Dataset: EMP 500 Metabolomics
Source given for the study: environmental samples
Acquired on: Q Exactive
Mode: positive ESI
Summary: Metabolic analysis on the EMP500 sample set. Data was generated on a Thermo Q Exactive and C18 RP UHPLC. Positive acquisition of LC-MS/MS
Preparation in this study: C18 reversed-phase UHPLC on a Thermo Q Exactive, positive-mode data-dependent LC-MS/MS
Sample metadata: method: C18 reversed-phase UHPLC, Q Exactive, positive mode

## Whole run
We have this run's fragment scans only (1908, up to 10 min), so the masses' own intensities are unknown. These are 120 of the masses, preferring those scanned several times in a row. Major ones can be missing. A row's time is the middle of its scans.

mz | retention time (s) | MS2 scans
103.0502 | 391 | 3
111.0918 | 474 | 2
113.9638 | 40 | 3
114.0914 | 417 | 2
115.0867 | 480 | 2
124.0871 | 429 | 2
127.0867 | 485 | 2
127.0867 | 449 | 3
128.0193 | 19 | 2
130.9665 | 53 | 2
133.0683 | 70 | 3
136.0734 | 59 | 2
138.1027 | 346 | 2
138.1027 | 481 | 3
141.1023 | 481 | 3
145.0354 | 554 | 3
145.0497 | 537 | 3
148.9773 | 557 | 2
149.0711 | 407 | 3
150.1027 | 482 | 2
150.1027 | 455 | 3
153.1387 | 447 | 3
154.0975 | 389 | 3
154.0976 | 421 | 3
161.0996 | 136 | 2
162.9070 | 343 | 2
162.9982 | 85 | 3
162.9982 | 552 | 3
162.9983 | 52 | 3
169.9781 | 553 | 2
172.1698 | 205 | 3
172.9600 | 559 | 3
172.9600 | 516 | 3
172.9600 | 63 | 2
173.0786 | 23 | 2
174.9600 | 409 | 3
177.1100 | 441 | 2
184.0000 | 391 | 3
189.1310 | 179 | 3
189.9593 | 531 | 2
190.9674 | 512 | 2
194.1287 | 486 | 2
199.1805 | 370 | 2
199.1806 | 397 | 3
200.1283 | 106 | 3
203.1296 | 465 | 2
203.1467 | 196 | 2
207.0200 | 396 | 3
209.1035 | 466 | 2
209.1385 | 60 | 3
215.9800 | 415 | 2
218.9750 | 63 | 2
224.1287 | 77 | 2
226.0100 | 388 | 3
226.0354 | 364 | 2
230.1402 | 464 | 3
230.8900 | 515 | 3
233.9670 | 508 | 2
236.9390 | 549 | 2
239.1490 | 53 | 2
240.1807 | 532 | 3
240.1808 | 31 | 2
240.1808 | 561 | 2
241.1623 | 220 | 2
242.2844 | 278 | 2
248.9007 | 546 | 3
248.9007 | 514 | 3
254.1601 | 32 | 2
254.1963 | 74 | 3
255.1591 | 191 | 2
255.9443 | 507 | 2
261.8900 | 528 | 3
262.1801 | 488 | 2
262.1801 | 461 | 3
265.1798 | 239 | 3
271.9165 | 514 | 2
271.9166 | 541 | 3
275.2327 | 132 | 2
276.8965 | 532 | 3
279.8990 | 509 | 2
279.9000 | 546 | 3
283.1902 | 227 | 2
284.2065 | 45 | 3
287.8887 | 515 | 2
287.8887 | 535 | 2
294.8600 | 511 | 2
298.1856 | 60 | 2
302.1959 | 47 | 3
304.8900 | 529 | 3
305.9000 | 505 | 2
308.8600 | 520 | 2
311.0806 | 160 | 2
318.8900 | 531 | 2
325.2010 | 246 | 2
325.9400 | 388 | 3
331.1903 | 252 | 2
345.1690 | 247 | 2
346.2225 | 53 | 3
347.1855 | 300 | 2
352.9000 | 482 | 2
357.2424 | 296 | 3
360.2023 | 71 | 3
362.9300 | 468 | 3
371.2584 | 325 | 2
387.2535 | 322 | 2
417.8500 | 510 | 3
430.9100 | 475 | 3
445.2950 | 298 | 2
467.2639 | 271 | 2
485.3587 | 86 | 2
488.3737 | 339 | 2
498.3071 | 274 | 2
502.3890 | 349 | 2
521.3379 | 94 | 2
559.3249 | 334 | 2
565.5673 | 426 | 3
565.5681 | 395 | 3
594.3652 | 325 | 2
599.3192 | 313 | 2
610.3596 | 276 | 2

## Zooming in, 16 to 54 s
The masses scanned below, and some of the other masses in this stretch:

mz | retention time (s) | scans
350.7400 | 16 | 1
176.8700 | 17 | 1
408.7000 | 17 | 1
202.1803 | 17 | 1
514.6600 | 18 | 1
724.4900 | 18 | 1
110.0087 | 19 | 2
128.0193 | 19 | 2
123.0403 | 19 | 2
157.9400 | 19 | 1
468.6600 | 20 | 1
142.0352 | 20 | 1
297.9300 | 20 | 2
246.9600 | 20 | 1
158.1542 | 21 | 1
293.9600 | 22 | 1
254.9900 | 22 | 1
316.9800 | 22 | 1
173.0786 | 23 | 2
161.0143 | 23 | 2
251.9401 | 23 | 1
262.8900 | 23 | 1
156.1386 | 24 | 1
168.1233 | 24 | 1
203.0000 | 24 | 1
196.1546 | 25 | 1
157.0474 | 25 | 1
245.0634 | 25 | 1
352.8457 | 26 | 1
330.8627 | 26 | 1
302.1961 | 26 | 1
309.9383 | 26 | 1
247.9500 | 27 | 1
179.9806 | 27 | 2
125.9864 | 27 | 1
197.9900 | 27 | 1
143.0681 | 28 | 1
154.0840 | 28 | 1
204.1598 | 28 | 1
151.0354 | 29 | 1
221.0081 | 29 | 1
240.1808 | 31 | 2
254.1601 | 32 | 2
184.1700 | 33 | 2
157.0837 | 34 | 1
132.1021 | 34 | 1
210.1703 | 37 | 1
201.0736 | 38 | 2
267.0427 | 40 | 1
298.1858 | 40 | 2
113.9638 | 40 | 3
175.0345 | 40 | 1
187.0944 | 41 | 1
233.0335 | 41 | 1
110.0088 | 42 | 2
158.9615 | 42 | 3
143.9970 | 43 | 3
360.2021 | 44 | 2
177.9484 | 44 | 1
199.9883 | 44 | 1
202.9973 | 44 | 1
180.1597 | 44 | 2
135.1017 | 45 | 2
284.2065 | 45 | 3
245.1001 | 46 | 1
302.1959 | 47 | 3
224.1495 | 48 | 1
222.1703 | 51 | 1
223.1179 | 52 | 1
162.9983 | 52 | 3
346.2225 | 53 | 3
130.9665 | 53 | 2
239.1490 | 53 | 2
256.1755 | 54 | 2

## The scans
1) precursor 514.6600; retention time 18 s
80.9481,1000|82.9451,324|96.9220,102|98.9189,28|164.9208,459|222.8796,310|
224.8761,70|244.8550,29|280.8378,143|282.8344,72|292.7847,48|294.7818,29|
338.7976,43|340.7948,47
Likely inorganic or metal-containing ion. Confidence 0.65.

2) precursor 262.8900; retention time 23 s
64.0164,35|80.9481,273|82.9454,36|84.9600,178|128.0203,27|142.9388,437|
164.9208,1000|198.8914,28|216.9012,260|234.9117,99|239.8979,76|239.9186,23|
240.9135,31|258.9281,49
Likely inorganic or metal-containing ion. Confidence 0.80.

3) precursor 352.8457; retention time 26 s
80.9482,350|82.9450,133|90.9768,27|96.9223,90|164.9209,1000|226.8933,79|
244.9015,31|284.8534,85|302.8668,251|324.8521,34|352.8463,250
Likely inorganic or metal-containing ion. Confidence 0.80.

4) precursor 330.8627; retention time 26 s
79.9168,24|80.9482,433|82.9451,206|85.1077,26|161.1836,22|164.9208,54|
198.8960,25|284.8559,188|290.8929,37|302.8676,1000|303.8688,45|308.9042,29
Likely inorganic or metal-containing ion. Confidence 0.80.

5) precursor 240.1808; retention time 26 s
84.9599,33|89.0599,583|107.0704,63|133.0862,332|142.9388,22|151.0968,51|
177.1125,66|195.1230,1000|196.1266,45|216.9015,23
Precursor loses C2H7N to 195.1230. [M+NH4]+ of C10H22O5, probably 3,6,9,12-Tetraoxatetradecan-1-ol, CCOCCOCCOCCOCCO. Confidence 0.73. Likely class: Organooxygen compounds.
Chance of each structure for C10H22O5 [M+NH4]+:
0.73 3,6,9,12-Tetraoxatetradecan-1-ol, CCOCCOCCOCCOCCO
0.27 not listed

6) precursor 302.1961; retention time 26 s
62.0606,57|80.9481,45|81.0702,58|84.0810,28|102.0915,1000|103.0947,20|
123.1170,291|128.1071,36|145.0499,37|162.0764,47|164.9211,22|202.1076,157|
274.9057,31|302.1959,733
Tentatively CC1(C)CC(OC(=O)CCC(=O)O)CC(C)(C)N1CCO or a related isomer (C15H27NO5, [M+H]+). Confidence 0.51.

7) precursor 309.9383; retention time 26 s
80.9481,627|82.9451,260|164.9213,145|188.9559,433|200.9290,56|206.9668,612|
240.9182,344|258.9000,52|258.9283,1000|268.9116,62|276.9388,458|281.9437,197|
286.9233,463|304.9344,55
Likely inorganic or metal-containing ion. Confidence 0.80.

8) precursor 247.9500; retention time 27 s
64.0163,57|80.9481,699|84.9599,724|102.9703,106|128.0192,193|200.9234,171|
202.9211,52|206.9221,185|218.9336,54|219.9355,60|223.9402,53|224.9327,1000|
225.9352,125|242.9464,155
Likely inorganic or metal-containing ion. Confidence 0.80.

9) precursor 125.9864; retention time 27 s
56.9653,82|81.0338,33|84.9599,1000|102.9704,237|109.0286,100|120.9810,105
Likely calcium adduct ion: CaC3H4NO2+. Confidence 0.65.

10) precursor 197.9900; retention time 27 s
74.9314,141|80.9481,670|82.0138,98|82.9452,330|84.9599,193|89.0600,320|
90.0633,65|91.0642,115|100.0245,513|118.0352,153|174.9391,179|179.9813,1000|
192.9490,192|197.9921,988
Unknown.

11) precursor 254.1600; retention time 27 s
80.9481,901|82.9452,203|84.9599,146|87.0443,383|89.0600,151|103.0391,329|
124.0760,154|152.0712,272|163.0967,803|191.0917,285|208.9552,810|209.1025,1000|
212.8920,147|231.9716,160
Precursor loses C2H7N to 209.1025, C3H9NO2 to 163.0967. Best ion formula, uncertain: C10H24NO6+. Confidence 0.50.

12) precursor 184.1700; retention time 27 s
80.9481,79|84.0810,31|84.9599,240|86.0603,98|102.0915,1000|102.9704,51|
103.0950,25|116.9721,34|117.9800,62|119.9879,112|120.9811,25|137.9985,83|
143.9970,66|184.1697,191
Likely formula C11H21NO ([M+H]+, ion C11H22NO+). Confidence 0.79.

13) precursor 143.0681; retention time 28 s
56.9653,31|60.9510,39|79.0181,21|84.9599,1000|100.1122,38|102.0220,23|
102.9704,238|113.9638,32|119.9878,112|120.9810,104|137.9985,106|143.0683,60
Best ion formula, uncertain: C5H12NaO3+. This ion alone may not settle the call. Some main peaks are unassigned, so the spectrum may be mixed.

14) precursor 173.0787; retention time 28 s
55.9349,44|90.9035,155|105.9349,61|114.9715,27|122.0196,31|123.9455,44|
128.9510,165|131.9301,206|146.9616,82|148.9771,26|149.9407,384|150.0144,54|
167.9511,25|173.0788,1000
Ion formula C6H14NaO4+; adduct and structure open. This ion alone may not settle the call.

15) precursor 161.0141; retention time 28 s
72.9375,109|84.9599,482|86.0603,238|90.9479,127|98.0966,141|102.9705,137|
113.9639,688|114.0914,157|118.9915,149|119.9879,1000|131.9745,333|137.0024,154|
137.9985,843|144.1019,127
Not annotated.

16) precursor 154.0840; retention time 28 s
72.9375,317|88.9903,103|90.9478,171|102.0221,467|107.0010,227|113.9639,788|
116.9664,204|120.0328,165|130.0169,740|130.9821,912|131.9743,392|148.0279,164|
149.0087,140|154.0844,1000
Ion formula C6H13NNaO2+; adduct and structure open. This ion alone may not settle the call. Some main peaks are unassigned, so the spectrum may be mixed.

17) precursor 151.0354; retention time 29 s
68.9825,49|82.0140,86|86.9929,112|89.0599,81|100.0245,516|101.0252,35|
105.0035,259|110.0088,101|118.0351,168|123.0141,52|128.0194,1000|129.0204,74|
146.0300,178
Likely magnesium adduct ion: MgC5H7N2O2+. Confidence 0.79.

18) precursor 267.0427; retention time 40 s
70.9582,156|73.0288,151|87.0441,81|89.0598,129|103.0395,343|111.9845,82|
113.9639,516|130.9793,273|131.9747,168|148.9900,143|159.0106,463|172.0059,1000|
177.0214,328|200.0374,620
Likely iron adduct ion: FeC10H15N2O3+. Confidence 0.80.

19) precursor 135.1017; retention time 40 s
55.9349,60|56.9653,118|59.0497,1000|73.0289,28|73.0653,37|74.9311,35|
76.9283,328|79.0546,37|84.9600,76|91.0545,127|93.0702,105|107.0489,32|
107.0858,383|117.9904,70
Likely formula C6H14O3 ([M+H]+, ion C6H15O3+).

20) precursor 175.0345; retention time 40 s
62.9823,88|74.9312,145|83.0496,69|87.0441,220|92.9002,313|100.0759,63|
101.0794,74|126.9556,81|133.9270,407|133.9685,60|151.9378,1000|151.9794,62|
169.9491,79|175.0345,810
Likely inorganic or metal-containing ion. Confidence 0.80.

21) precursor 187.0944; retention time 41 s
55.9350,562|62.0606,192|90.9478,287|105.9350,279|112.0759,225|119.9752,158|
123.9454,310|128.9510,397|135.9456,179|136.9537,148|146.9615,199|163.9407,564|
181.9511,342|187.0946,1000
By mass alone: 112.0759 C6H10NO+, 62.0606 C2H8NO+.

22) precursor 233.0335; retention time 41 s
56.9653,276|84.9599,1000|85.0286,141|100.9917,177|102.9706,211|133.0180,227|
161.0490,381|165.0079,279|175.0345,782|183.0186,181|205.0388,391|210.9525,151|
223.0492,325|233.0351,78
Likely calcium adduct ion: CaC7H13O6+. Confidence 0.64.

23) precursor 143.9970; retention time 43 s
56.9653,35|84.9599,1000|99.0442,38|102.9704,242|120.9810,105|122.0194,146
Likely inorganic or metal-containing ion. Confidence 0.80.

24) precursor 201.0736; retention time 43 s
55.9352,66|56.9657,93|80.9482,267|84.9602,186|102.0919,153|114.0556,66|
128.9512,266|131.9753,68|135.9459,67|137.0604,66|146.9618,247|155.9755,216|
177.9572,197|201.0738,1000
Likely inorganic or metal-containing ion. Confidence 0.80.

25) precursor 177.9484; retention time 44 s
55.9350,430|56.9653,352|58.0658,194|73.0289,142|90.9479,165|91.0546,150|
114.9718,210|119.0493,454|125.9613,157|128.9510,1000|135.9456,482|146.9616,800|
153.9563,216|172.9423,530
Likely inorganic or metal-containing ion. Confidence 0.80.

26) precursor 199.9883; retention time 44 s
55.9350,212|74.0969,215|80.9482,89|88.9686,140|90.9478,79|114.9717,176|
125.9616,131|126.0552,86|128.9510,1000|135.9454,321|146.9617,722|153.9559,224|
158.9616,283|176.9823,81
Likely inorganic or metal-containing ion. Confidence 0.80.

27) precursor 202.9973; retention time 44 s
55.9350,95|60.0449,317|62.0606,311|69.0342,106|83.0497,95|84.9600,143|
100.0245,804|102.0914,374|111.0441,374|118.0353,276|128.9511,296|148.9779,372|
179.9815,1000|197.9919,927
Unknown.

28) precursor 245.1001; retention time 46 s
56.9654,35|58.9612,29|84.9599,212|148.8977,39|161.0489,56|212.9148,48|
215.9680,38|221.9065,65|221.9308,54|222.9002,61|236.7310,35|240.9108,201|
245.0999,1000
Likely inorganic or metal-containing ion. Confidence 0.80.

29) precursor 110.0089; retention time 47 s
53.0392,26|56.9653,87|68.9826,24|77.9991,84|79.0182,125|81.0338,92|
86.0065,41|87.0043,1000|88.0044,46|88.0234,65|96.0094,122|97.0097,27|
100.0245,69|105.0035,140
Likely magnesium adduct ion: MgC3H4NO2+. Confidence 0.94.

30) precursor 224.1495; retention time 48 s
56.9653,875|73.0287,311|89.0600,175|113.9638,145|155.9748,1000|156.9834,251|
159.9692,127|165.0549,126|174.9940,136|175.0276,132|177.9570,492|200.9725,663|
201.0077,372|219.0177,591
Ion formula C9H22NO5+; adduct and structure open. A better scan would help confirm this. Some main peaks are unassigned, so the spectrum may be mixed.

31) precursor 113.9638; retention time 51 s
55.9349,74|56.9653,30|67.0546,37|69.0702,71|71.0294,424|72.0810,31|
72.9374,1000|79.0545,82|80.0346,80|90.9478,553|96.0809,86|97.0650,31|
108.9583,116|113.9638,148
Likely iron adduct ion: FeC2H4NO+. Confidence 0.97.

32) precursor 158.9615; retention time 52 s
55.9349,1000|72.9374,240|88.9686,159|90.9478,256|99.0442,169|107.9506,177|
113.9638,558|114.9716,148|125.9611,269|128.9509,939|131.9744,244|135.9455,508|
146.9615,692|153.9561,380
Likely salt cluster ion. Confidence 0.80.

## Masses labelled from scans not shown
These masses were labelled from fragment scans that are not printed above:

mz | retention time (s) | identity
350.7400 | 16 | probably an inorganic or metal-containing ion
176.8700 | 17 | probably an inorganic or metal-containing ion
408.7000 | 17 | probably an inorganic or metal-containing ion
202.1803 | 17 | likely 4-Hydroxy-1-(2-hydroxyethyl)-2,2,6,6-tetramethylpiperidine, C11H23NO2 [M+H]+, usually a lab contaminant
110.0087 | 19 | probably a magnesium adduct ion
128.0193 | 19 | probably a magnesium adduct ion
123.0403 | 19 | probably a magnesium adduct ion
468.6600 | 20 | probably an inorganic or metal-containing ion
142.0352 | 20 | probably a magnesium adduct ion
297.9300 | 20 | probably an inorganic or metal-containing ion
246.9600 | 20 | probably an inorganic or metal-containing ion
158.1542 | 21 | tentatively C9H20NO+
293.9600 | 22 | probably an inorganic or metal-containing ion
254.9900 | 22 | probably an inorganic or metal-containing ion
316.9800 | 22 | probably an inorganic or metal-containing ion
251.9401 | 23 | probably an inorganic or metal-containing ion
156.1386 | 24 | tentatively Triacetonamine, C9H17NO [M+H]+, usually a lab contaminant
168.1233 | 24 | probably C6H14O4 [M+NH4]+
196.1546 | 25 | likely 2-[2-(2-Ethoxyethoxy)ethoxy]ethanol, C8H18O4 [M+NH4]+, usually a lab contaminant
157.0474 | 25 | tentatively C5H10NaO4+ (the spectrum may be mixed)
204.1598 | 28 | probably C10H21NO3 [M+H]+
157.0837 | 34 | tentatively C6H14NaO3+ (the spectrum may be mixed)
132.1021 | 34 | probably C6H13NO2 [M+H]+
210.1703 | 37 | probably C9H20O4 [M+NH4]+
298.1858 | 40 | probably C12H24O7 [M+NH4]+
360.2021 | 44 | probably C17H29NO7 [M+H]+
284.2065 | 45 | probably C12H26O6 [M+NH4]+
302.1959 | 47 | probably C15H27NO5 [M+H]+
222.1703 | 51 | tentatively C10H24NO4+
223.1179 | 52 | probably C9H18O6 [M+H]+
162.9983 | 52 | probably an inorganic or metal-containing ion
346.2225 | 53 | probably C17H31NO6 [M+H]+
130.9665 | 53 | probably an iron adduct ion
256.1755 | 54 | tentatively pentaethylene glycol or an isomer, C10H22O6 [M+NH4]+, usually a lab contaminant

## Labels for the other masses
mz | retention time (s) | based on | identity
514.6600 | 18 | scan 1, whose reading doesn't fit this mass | unknown
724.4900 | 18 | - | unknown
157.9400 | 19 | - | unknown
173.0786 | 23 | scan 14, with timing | probably [M+Na]+ of the molecule that gives 168.1233 (C6H14O4)
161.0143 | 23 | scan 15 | unknown
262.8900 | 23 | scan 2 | probably an inorganic or metal-containing ion
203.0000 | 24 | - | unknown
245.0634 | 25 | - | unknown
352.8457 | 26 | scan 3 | probably an inorganic or metal-containing ion
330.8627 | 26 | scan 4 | probably an inorganic or metal-containing ion
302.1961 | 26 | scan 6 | tentatively CC1(C)CC(OC(=O)CCC(=O)O)CC(C)(C)N1CCO or an isomer, C15H27NO5 [M+H]+, usually a lab contaminant
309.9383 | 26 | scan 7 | probably an inorganic or metal-containing ion
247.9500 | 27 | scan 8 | probably an inorganic or metal-containing ion
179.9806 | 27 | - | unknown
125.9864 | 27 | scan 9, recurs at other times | probably a calcium adduct ion (perhaps background, or a peak's tail)
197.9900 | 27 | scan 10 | unknown
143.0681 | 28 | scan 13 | tentatively C5H12NaO3+ (the spectrum may be mixed)
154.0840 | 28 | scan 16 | probably C6H13NNaO2+ (the spectrum may be mixed)
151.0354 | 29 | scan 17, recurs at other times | probably a magnesium adduct ion (perhaps background, or a peak's tail)
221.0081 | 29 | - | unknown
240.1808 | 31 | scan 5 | likely 3,6,9,12-Tetraoxatetradecan-1-ol, C10H22O5 [M+NH4]+, usually a lab contaminant
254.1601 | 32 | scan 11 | tentatively C10H24NO6+
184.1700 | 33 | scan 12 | probably C11H21NO [M+H]+
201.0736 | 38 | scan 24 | probably an inorganic or metal-containing ion
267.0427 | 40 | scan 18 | probably an iron adduct ion
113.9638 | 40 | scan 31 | probably an iron adduct ion
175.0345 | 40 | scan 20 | probably an inorganic or metal-containing ion
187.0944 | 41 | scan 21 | unknown
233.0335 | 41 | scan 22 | probably a calcium adduct ion
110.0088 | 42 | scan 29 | probably a magnesium adduct ion
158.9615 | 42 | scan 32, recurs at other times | probably a salt cluster ion (perhaps background, or a peak's tail)
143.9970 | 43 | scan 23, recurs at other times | probably an inorganic or metal-containing ion (perhaps background, or a peak's tail)
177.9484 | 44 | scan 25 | probably an inorganic or metal-containing ion
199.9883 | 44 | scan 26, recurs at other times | probably an inorganic or metal-containing ion (perhaps background, or a peak's tail)
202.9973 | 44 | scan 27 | unknown
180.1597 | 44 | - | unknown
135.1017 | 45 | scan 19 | probably C6H14O3 [M+H]+
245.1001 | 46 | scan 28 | probably an inorganic or metal-containing ion
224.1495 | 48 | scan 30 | probably C9H22NO5+ (the spectrum may be mixed)
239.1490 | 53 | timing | probably [M+H]+ of the molecule that gives 256.1755 (tentatively pentaethylene glycol or an isomer), usually a lab contaminant

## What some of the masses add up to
- At 24 s, 2 masses probably come from one molecule, C6H14O4: 168.1233 [M+NH4]+ and 173.0786 [M+Na]+.
- At 54 s, 2 masses probably come from one molecule, tentatively pentaethylene glycol or an isomer (C10H22O6), usually a lab contaminant: 256.1755 [M+NH4]+ and 239.1490 [M+H]+.